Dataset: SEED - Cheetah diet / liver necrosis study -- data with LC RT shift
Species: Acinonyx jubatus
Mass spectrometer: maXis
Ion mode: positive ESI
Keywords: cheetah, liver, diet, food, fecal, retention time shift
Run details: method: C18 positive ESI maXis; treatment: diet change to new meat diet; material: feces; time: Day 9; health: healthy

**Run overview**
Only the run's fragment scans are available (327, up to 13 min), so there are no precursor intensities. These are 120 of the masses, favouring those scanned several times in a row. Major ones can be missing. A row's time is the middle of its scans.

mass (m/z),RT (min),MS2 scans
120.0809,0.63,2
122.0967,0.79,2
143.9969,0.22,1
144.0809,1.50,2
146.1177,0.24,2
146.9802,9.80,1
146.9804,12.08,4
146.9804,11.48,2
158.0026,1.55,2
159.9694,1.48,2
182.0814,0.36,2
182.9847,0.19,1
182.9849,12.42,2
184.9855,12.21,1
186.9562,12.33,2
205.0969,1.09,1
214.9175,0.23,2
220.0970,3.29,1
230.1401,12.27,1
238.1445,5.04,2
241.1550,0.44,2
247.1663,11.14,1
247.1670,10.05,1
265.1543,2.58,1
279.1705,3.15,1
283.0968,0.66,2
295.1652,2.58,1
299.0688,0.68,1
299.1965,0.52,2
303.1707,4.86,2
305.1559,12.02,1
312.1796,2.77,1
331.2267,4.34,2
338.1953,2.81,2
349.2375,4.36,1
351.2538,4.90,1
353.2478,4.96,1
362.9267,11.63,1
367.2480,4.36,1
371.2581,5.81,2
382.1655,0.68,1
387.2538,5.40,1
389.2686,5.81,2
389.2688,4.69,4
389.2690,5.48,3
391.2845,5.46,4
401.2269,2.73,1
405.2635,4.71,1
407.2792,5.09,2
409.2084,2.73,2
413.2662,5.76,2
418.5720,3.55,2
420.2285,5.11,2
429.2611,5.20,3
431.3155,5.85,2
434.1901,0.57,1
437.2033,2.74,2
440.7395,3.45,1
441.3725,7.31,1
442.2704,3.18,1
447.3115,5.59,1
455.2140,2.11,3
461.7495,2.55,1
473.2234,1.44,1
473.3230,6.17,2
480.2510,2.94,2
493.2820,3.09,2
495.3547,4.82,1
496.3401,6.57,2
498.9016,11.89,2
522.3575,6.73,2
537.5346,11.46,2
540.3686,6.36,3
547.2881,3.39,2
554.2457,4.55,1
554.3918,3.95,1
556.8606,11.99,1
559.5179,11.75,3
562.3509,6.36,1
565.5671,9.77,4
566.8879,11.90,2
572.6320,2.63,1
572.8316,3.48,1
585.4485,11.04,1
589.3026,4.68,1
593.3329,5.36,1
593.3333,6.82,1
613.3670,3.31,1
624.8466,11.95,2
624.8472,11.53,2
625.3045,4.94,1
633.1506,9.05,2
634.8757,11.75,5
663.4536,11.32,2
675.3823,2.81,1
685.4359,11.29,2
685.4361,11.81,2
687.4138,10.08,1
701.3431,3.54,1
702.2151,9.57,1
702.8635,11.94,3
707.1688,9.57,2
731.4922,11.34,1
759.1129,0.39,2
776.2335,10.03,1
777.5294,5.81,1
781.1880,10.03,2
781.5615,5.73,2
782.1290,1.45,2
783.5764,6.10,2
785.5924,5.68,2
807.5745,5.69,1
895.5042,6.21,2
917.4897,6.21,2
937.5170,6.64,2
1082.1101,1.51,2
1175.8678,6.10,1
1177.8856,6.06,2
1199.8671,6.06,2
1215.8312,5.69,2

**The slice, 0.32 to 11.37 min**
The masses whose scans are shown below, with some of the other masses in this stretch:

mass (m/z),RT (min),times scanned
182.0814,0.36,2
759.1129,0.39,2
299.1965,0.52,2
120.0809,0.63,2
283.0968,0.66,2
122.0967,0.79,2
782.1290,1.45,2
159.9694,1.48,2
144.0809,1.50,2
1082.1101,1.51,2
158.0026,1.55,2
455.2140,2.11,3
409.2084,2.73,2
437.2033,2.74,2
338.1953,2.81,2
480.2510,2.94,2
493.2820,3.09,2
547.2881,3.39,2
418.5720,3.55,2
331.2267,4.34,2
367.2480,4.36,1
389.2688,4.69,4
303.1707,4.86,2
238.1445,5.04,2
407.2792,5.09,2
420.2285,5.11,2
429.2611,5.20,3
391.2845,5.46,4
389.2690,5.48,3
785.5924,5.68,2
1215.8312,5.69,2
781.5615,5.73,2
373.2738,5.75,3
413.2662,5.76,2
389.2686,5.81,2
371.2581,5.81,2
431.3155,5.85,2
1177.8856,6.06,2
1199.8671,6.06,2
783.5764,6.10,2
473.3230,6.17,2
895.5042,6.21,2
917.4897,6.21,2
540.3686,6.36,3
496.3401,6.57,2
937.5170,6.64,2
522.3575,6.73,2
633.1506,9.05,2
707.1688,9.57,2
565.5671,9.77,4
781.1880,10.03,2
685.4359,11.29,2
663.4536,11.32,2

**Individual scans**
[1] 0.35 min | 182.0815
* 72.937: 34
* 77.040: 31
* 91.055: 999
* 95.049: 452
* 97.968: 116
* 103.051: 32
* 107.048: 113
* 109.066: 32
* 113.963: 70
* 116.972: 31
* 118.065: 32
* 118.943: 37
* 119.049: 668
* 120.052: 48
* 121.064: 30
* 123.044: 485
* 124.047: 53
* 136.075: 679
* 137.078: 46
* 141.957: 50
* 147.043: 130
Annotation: Neutral formula C9H11NO3 ([M+H]+); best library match Tyrosine, SMILES NC(Cc1ccc(O)cc1)C(=O)O. Stereochemistry is not determined.
Assigned peaks:
- 147.043 C9H7O2+ (loss of H2O + NH3)
- 136.075 C8H10NO+ tyrosine immonium
- 123.044 C7H7O2+ (loss of C2H5NO)
- 121.064 C8H9O+ (loss of CH3NO2)
- 119.049 C8H7O+ (loss of CH5NO2)
- 107.048 C7H7O+ hydroxybenzyl
- 95.049 C6H7O+ (loss of C3H5NO2)
- 91.055 C7H7+ benzyl/tropylium

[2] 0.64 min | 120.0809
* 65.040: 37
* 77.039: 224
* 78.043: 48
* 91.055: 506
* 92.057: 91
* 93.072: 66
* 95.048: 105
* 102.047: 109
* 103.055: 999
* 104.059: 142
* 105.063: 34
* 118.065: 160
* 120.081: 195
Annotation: The ion is C8H10N+.
Assigned peaks:
- 120.081 C8H10N+ (precursor)
- 103.055 C8H7+ (loss of NH3)
- 102.047 C8H6+•
- 91.055 C7H7+ (loss of CH3N)
- 77.039 C6H5+ (loss of C2H5N)

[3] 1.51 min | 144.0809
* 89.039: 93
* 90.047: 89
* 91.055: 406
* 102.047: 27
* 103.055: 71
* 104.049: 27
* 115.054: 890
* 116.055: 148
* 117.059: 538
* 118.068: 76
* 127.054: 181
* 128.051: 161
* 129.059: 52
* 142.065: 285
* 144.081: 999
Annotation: The ion is C10H10N+.
Assigned peaks:
- 144.081 C10H10N+ (precursor)
- 127.054 C10H7+ (loss of NH3)
- 115.054 C9H7+ (loss of CH3N)
- 103.055 C8H7+ (loss of C2H3N)
- 91.055 C7H7+ (loss of C3H3N)
- 89.039 C7H5+ (loss of C3H5N)

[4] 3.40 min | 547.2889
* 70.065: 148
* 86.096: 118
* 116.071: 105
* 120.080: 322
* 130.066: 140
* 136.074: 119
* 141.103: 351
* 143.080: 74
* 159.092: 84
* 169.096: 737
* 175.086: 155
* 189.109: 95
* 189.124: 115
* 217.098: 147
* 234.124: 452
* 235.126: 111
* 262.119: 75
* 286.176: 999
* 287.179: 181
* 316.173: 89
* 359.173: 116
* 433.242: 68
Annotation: Likely formula C26H38N6O7 ([M+H]+, ion C26H39N6O7+).
Assigned peaks:
- 433.242 C17H33N6O7+
- 359.173 C20H25NO5+•
- 286.176 C13H24N3O4+
- 262.119 C13H16N3O3+
- 234.124 C12H16N3O2+
- 217.098 C12H13N2O2+
- 189.124 C8H17N2O3+
- 175.086 C10H11N2O+
- 169.096 C6H11N5O+•
- 159.092 C10H11N2+
- 141.103 C7H13N2O+
- 136.074 C6H8N4+•
- 130.066 C9H8N+
- 116.071 C5H10NO2+
- 86.096 C5H12N+
- 70.065 C4H8N+
Ranked candidates for C26H38N6O7 [M+H]+:
- CC(NC(=O)C1CCCN1C(=O)C(Cc1ccccc1)NC(=O)C(N)CC(N)=O)C(=O)NC(C(=O)O)C(C)C (in silico) (0.23)
- something else (0.77)

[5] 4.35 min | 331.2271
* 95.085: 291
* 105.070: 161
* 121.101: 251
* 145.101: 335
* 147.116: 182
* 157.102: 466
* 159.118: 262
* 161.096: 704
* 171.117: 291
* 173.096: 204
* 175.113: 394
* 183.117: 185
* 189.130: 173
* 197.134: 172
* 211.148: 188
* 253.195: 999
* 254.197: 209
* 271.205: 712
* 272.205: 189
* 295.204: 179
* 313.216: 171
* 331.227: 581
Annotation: The ion is C21H31O3+.
Assigned peaks:
- 331.227 C21H31O3+ (precursor)
- 313.216 C21H29O2+ (loss of H2O)
- 271.205 C19H27O+ (loss of C2H4O2)
- 253.195 C19H25+ (loss of C2H6O3)
- 211.148 C16H19+
- 183.117 C14H15+
- 175.113 C12H15O+
- 173.096 C12H13O+
- 171.117 C13H15+
- 161.096 C11H13O+
- 159.118 C12H15+
- 157.102 C12H13+
- 147.116 C11H15+
- 145.101 C11H13+
- 121.101 C9H13+
- 105.070 C8H9+
- 95.085 C7H11+

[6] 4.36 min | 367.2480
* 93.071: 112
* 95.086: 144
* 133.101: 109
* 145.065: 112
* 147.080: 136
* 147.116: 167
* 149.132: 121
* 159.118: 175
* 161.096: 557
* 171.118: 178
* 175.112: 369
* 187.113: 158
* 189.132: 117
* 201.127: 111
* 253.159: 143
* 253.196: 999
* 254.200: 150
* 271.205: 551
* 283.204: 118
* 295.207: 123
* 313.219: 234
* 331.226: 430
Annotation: [M+H]+ of C21H34O5; best candidate, uncertain: Cortolone, CC12CCC(O)CC1CCC1C2C(=O)CC2(C)C1CCC2(O)C(O)CO.
Assigned peaks:
- 331.226 C21H31O3+ (loss of 2 H2O)
- 271.205 C19H27O+
- 253.196 C19H25+
- 253.159 C18H21O+
- 201.127 C14H17O+
- 175.112 C12H15O+
- 161.096 C11H13O+
- 159.118 C12H15+
- 149.132 C11H17+
- 147.116 C11H15+
- 147.080 C10H11O+
- 145.065 C10H9O+
- 133.101 C10H13+
- 95.086 C7H11+
Ranked candidates for C21H34O5 [M+H]+:
- Cortolone, CC12CCC(O)CC1CCC1C2C(=O)CC2(C)C1CCC2(O)C(O)CO (0.54)
- something else (0.46)

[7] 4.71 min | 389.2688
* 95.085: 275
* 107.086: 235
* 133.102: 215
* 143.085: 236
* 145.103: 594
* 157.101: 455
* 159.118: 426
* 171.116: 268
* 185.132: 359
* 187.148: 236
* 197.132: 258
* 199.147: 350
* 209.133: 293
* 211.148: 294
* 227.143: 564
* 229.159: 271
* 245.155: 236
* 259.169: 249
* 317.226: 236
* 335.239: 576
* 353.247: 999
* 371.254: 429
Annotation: The ion is C24H37O4+.
Assigned peaks:
- 353.247 C24H33O2+ (loss of 2 H2O)
- 317.226 C24H29+
- 259.169 C17H23O2+
- 229.159 C16H21O+
- 227.143 C16H19O+
- 211.148 C16H19+
- 209.133 C16H17+
- 187.148 C14H19+
- 185.132 C14H17+
- 171.116 C13H15+
- 159.118 C12H15+
- 157.101 C12H13+
- 143.085 C11H11+
- 133.102 C10H13+
- 107.086 C8H11+
- 95.085 C7H11+
Ranked candidates:
- 3-Dehydrocholic acid, CC(CCC(=O)O)C1CCC2C3C(O)CC4CC(=O)CCC4(C)C3CC(O)C12C as [M+H-H2O]+ (0.15)
- 3,12-Diketocholanic acid, CC(CCC(=O)O)C1CCC2C3CCC4CC(=O)CCC4(C)C3CC(=O)C12C as [M+H]+ (0.07)
- CC(CCC(=O)O)C1CCC2C3C(O)CC4(O)CC(O)CCC4(C)C3CC(O)C12C as [M+H-2H2O]+ (0.05)
- CC(CCC(=O)O)C1CCC2C3C(O)C(O)C4CC(O)CCC4(C)C3CC(O)C12C as [M+H-2H2O]+ (0.04)
- 1beta-Hydroxycholic acid, CC(CCC(=O)O)C1CCC2C3C(O)CC4CC(O)CC(O)C4(C)C3CC(O)C12C as [M+H-2H2O]+ (0.04)
- something else (0.65)

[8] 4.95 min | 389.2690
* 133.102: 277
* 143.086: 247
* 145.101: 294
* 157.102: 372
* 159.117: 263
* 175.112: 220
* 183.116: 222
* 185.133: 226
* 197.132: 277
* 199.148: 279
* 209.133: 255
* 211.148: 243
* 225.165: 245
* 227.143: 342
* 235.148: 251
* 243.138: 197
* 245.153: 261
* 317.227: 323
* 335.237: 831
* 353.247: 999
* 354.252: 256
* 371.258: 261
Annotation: The ion is C24H37O4+. Class: Steroids and steroid derivatives.
Assigned peaks:
- 371.258 C24H35O3+ (loss of H2O)
- 353.247 C24H33O2+ (loss of 2 H2O)
- 335.237 C24H31O+ (loss of 3 H2O)
- 317.227 C24H29+
- 245.153 C16H21O2+
- 243.138 C16H19O2+
- 227.143 C16H19O+
- 225.165 C17H21+
- 211.148 C16H19+
- 209.133 C16H17+
- 199.148 C15H19+
- 197.132 C15H17+
- 185.133 C14H17+
- 183.116 C14H15+
- 175.112 C12H15O+
- 159.117 C12H15+
- 157.102 C12H13+
- 145.101 C11H13+
- 143.086 C11H11+
- 133.102 C10H13+

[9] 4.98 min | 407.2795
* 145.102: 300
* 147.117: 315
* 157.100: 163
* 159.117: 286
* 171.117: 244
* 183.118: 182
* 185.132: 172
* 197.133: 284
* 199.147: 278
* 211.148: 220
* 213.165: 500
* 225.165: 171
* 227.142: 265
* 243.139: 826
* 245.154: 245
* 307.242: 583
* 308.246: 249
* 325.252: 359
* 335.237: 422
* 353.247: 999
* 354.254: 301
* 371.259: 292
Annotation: Level 3: C24H38O5 | [M+H]+ | 3-alpha-7-beta-12-keto or isomer | CC(CCC(=O)O)C1CCC2C3C(O)CC4CC(O)CCC4(C)C3CC(=O)C12C.
Assigned peaks:
- 371.259 C24H35O3+ (loss of 2 H2O)
- 353.247 C24H33O2+ (loss of 3 H2O)
- 335.237 C24H31O+
- 307.242 C23H31+
- 245.154 C16H21O2+
- 213.165 C16H21+
- 211.148 C16H19+
- 199.147 C15H19+
- 197.133 C15H17+
- 185.132 C14H17+
- 183.118 C14H15+
- 171.117 C13H15+
- 159.117 C12H15+
- 157.100 C12H13+
- 147.117 C11H15+
- 145.102 C11H13+

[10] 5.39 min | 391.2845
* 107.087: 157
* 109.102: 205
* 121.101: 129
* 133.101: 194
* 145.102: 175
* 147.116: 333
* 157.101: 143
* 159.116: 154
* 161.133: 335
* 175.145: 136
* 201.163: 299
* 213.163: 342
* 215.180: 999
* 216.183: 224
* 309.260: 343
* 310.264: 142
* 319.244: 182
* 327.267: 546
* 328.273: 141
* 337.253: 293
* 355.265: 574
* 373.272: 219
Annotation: C24H38O4, seen as [M+H]+. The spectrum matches 12-Ketolithocholic acid, CC(CCC(=O)O)C1CCC2C3CCC4CC(O)CCC4(C)C3CC(=O)C12C (MSI level 2). Stereochemistry is not determined.
Assigned peaks:
- 355.265 C24H35O2+ (loss of 2 H2O)
- 337.253 C24H33O+ (loss of 3 H2O)
- 215.180 C16H23+
- 213.163 C16H21+
- 201.163 C15H21+
- 161.133 C12H17+
- 159.116 C12H15+
- 157.101 C12H13+
- 147.116 C11H15+
- 145.102 C11H13+
- 133.101 C10H13+
- 121.101 C9H13+
- 107.087 C8H11+

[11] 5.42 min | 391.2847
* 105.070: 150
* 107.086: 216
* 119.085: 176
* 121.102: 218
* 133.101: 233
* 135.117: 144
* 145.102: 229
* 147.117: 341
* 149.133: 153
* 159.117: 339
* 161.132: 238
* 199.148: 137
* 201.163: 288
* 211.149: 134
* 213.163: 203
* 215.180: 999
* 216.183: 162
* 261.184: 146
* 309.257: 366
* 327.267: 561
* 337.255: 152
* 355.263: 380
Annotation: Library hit: 12-Ketolithocholic acid; C24H38O4; [M+H]+; CC(CCC(=O)O)C1CCC2C3CCC4CC(O)CCC4(C)C3CC(=O)C12C. Stereochemistry is not determined.
Assigned peaks:
- 355.263 C24H35O2+ (loss of 2 H2O)
- 327.267 C23H35O+ (loss of CH2O2 + H2O)
- 309.257 C23H33+
- 261.184 C17H25O2+
- 215.180 C16H23+
- 213.163 C16H21+
- 201.163 C15H21+
- 199.148 C15H19+
- 161.132 C12H17+
- 159.117 C12H15+
- 149.133 C11H17+
- 147.117 C11H15+
- 145.102 C11H13+
- 135.117 C10H15+
- 133.101 C10H13+
- 121.102 C9H13+
- 119.085 C9H11+
- 107.086 C8H11+
- 105.070 C8H9+

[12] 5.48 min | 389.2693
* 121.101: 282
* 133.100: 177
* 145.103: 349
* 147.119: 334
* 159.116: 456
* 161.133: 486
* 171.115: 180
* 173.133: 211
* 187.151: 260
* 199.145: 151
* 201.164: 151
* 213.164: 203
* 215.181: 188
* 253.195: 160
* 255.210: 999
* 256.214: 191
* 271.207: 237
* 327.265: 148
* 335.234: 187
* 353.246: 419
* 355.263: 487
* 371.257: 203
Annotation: The ion is C24H37O4+.
Assigned peaks:
- 371.257 C24H35O3+ (loss of H2O)
- 353.246 C24H33O2+ (loss of 2 H2O)
- 255.210 C19H27+
- 253.195 C19H25+
- 213.164 C16H21+
- 201.164 C15H21+
- 173.133 C13H17+
- 161.133 C12H17+
- 159.116 C12H15+
- 133.100 C10H13+
- 121.101 C9H13+

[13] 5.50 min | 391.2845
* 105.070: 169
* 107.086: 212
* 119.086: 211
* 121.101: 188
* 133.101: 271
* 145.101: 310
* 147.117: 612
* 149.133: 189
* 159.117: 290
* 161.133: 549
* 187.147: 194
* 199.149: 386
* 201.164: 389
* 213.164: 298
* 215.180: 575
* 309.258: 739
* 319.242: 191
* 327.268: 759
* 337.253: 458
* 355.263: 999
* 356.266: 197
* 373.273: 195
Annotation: [M+H]+, C24H38O4, CC(CCC(=O)O)C1CCC2C3CCC4CC(O)CCC4(C)C3CC(=O)C12C, 12-Ketolithocholic acid [level 2].
Assigned peaks:
- 373.273 C24H37O3+ (loss of H2O)
- 355.263 C24H35O2+ (loss of 2 H2O)
- 337.253 C24H33O+ (loss of 3 H2O)
- 327.268 C23H35O+ (loss of CH2O2 + H2O)
- 319.242 C24H31+
- 309.258 C23H33+
- 215.180 C16H23+
- 213.164 C16H21+
- 201.164 C15H21+
- 199.149 C15H19+
- 187.147 C14H19+
- 161.133 C12H17+
- 159.117 C12H15+
- 149.133 C11H17+
- 147.117 C11H15+
- 145.101 C11H13+
- 133.101 C10H13+
- 121.101 C9H13+
- 119.086 C9H11+
- 107.086 C8H11+
- 105.070 C8H9+

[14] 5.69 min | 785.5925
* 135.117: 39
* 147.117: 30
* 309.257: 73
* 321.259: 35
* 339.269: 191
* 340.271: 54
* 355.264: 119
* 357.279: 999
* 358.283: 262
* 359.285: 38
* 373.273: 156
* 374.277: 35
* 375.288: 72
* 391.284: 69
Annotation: The ion is C48H81O8+.
Assigned peaks:
- 391.284 C24H39O4+
- 375.288 C24H39O3+
- 373.273 C24H37O3+
- 357.279 C24H37O2+
- 355.264 C24H35O2+
- 339.269 C24H35O+
- 309.257 C23H33+

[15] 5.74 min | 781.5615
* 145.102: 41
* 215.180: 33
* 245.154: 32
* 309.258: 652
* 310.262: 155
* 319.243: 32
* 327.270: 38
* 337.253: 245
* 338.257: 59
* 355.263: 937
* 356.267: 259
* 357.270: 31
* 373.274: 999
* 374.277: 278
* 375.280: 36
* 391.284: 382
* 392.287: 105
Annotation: The ion is C48H77O8+.
Assigned peaks:
- 391.284 C24H39O4+
- 373.274 C24H37O3+
- 355.263 C24H35O2+
- 337.253 C24H33O+
- 309.258 C23H33+
- 145.102 C11H13+

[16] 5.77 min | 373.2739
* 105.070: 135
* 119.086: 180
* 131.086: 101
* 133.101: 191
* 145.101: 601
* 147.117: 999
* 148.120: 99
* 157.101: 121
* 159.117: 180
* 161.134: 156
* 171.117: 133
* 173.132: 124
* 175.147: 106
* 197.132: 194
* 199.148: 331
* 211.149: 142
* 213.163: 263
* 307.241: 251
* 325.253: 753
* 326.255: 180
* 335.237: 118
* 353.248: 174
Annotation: The ion is C24H37O3+.
Assigned peaks:
- 325.253 C23H33O+ (loss of CH4O2)
- 213.163 C16H21+
- 199.148 C15H19+
- 197.132 C15H17+
- 175.147 C13H19+
- 173.132 C13H17+
- 171.117 C13H15+
- 159.117 C12H15+
- 157.101 C12H13+
- 147.117 C11H15+
- 145.101 C11H13+
- 133.101 C10H13+
- 131.086 C10H11+
- 119.086 C9H11+
- 105.070 C8H9+

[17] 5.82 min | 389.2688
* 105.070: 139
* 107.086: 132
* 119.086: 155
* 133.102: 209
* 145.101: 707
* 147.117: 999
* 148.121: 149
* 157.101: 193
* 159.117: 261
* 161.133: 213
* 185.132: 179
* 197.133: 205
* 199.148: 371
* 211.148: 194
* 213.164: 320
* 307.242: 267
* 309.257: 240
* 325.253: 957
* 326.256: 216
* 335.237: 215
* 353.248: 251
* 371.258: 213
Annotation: The ion is C24H37O4+.
Assigned peaks:
- 371.258 C24H35O3+ (loss of H2O)
- 353.248 C24H33O2+ (loss of 2 H2O)
- 335.237 C24H31O+ (loss of 3 H2O)
- 325.253 C23H33O+ (loss of CH2O2 + H2O)
- 309.257 C23H33+ (loss of CH4O4)
- 307.242 C23H31+
- 213.164 C16H21+
- 211.148 C16H19+
- 199.148 C15H19+
- 197.133 C15H17+
- 185.132 C14H17+
- 161.133 C12H17+
- 159.117 C12H15+
- 157.101 C12H13+
- 147.117 C11H15+
- 145.101 C11H13+
- 133.102 C10H13+
- 119.086 C9H11+
- 107.086 C8H11+
- 105.070 C8H9+

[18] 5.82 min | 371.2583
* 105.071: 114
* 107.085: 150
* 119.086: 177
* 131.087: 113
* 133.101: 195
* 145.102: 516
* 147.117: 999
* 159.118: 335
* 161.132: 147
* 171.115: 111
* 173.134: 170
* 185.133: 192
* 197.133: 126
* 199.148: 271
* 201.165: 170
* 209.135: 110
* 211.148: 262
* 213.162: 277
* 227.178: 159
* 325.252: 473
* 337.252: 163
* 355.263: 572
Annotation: The ion is C24H35O3+.
Assigned peaks:
- 325.252 C23H33O+ (loss of CH2O2)
- 211.148 C16H19+
- 201.165 C15H21+
- 199.148 C15H19+
- 197.133 C15H17+
- 185.133 C14H17+
- 161.132 C12H17+
- 159.118 C12H15+
- 147.117 C11H15+
- 145.102 C11H13+
- 133.101 C10H13+
- 119.086 C9H11+
- 107.085 C8H11+
Ranked candidates for C24H36O4 [M+H-H2O]+:
- 3,12-Diketocholanic acid, CC(CCC(=O)O)C1CCC2C3CCC4CC(=O)CCC4(C)C3CC(=O)C12C (0.42)
- something else (0.58)

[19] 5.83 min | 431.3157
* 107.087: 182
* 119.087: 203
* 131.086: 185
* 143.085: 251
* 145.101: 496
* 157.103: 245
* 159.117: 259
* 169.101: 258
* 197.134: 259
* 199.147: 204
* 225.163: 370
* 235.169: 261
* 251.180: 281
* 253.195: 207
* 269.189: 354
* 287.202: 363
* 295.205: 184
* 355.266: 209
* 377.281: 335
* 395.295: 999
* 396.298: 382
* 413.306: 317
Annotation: The ion is C27H43O4+.
Assigned peaks:
- 413.306 C27H41O3+ (loss of H2O)
- 395.295 C27H39O2+ (loss of 2 H2O)
- 269.189 C19H25O+
- 253.195 C19H25+
- 235.169 C15H23O2+
- 225.163 C17H21+
- 169.101 C13H13+
- 159.117 C12H15+
- 145.101 C11H13+
- 143.085 C11H11+
- 131.086 C10H11+
Ranked candidates:
- CC(CCCC(C)C1CCC2C3C(O)CC4CC(O)C(O)CC4(C)C3CC(O)C12C)C(=O)O as [M+H-2H2O]+ (0.13)
- CC1=C(CCC(C)CO)OC2CC3C4CCC5CC(O)CCC5(C)C4CC(=O)C3(C)C12 as [M+H]+ (0.05)
- something else (0.82)

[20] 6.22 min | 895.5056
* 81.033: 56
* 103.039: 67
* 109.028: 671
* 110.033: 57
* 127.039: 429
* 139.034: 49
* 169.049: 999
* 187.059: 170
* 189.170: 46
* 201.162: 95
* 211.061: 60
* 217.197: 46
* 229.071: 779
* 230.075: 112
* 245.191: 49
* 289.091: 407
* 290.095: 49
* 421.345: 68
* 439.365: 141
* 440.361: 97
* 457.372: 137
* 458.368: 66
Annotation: The ion is C47H75O16+.
Assigned peaks:
- 289.091 C12H17O8+
- 245.191 C17H25O+
- 229.071 C10H13O6+
- 211.061 C10H11O5+
- 169.049 C8H9O4+
- 127.039 C6H7O3+
- 109.028 C6H5O2+
- 103.039 C4H7O3+
- 81.033 C5H5O+

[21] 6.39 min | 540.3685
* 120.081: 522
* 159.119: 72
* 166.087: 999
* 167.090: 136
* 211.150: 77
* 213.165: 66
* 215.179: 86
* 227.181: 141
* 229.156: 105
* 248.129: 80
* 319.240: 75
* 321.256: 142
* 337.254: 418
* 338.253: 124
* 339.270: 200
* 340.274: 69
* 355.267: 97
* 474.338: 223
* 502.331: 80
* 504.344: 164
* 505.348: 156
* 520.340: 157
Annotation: [M+H]+ of C33H49NO5: Phe-DCA, CC(CCC(=O)NC(Cc1ccccc1)C(=O)O)C1CCC2C3CCC4CC(O)CCC4(C)C3CC(O)C12C, or an isomer much like it.
Assigned peaks:
- 474.338 C32H44NO2+
- 339.270 C24H35O+
- 248.129 C14H18NO3+
- 215.179 C16H23+
- 166.087 C9H12NO2+
- 120.081 C8H10N+
Ranked candidates for C33H49NO5 [M+H]+:
- Phe-DCA, CC(CCC(=O)NC(Cc1ccccc1)C(=O)O)C1CCC2C3CCC4CC(O)CCC4(C)C3CC(O)C12C (0.35)
- Phenylalanine conjugated chenodeoxycholic acid, CC(CCC(=O)NC(Cc1ccccc1)C(=O)O)C1CCC2C3C(O)CC4CC(O)CCC4(C)C3CCC12C (0.09)
- something else (0.56)

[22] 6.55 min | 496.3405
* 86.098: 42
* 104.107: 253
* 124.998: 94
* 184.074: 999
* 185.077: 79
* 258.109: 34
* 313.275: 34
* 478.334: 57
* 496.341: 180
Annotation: Fragments are those of a lysophosphatidylcholine. Mass fits LPC 16:0, C24H50NO7P, as [M+H]+.
Assigned peaks:
- 496.341 C24H51NO7P+ (precursor)
- 184.074 C5H15NO4P+
- 104.107 C5H14NO+

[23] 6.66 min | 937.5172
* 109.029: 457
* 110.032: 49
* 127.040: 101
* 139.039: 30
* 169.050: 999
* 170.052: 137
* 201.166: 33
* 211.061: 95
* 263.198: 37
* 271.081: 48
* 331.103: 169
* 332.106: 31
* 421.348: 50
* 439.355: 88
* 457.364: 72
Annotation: The ion is C49H77O17+.
Assigned peaks:
- 421.348 C30H45O+
- 331.103 C14H19O9+
- 271.081 C12H15O7+
- 211.061 C10H11O5+
- 169.050 C8H9O4+
- 109.029 C6H5O2+

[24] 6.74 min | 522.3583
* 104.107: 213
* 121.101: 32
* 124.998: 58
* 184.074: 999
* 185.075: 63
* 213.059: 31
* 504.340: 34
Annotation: The ion is C26H53NO7P+. Class: Glycerophospholipids.
Assigned peaks:
- 184.074 C5H15NO4P+
- 104.107 C5H14NO+

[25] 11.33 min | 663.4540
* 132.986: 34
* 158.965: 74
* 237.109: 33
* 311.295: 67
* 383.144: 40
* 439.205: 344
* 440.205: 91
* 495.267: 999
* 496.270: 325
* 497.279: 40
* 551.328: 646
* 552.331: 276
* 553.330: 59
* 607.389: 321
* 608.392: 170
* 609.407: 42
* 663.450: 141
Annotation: Tris(2,4-di-tert-butylphenyl)phosphate, C42H63O4P, [M+H]+, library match (level 2). SMILES c1(C(C)(C)C)ccc(OP(=O)(Oc2ccc(C(C)(C)C)cc2C(C)(C)C)Oc2ccc(C(C)(C)C)cc2C(C)(C)C)c(C(C)(C)C)c1.
Assigned peaks:
- 663.450 C42H64O4P+ (precursor)
- 551.328 C34H48O4P+
- 495.267 C30H40O4P+
- 439.205 C26H32O4P+

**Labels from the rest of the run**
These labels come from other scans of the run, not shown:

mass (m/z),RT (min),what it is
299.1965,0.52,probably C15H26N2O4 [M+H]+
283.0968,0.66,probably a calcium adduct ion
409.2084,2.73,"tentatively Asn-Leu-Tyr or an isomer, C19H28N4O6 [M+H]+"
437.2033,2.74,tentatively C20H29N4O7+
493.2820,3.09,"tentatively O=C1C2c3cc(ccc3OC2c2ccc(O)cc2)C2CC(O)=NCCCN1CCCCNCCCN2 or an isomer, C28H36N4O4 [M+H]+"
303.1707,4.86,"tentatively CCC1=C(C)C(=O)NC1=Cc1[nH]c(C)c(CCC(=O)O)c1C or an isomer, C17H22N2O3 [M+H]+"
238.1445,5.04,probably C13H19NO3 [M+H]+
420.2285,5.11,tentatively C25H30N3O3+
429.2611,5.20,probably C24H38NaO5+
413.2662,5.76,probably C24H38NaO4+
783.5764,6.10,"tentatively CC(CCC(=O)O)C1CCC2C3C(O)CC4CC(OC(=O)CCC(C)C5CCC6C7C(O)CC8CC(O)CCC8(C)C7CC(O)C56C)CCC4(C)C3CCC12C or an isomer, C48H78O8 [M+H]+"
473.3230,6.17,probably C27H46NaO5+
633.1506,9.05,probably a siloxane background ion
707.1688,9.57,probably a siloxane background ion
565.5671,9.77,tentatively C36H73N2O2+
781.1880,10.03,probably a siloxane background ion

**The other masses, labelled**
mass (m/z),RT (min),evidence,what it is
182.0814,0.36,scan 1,"putatively Tyrosine, C9H11NO3 [M+H]+"
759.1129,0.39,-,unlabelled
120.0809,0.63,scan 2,C8H10N+
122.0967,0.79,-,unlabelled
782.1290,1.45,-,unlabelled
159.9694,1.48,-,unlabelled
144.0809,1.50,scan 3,C10H10N+
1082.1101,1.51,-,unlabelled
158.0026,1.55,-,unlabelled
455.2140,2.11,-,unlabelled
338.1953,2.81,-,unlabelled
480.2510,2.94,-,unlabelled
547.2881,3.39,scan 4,probably C26H38N6O7 [M+H]+
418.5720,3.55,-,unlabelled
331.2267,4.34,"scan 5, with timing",probably [M+H-2H2O]+ of the molecule that gives 367.2480 (tentatively Cortolone)
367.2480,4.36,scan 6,"tentatively Cortolone, C21H34O5 [M+H]+"
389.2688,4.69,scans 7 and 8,C24H37O4+
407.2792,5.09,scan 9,"tentatively 3-alpha-7-beta-12-keto or an isomer, C24H38O5 [M+H]+"
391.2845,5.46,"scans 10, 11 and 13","putatively 12-Ketolithocholic acid, C24H38O4 [M+H]+"
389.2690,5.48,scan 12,C24H37O4+
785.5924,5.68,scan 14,C48H81O8+
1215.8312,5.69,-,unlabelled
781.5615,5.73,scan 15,C48H77O8+
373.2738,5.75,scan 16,C24H37O3+
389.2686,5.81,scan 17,C24H37O4+
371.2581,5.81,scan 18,C24H35O3+
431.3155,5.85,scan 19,C27H43O4+
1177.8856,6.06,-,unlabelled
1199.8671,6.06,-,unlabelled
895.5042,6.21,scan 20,C47H75O16+
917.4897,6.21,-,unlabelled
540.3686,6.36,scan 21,"Phe-DCA or an isomer, C33H49NO5 [M+H]+"
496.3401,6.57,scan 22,"LPC 16:0, C24H50NO7P [M+H]+"
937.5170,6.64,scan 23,C49H77O17+
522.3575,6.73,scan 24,C26H53NO7P+
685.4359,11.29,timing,"probably [M+Na]+ of the molecule that gives 663.4536 (putatively Tris(2,4-di-tert-butylphenyl)phosphate), usually a lab contaminant"
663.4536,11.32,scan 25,"putatively Tris(2,4-di-tert-butylphenyl)phosphate, C42H63O4P [M+H]+, usually a lab contaminant"

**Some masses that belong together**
- At 4.36 min, 2 masses probably come from one molecule, tentatively Cortolone (C21H34O5): 367.2480 [M+H]+ and 331.2267 [M+H-2H2O]+.
- At 11.32 min, 2 masses probably come from one molecule, putatively Tris(2,4-di-tert-butylphenyl)phosphate (C42H63O4P), usually a lab contaminant: 663.4536 [M+H]+ and 685.4359 [M+Na]+.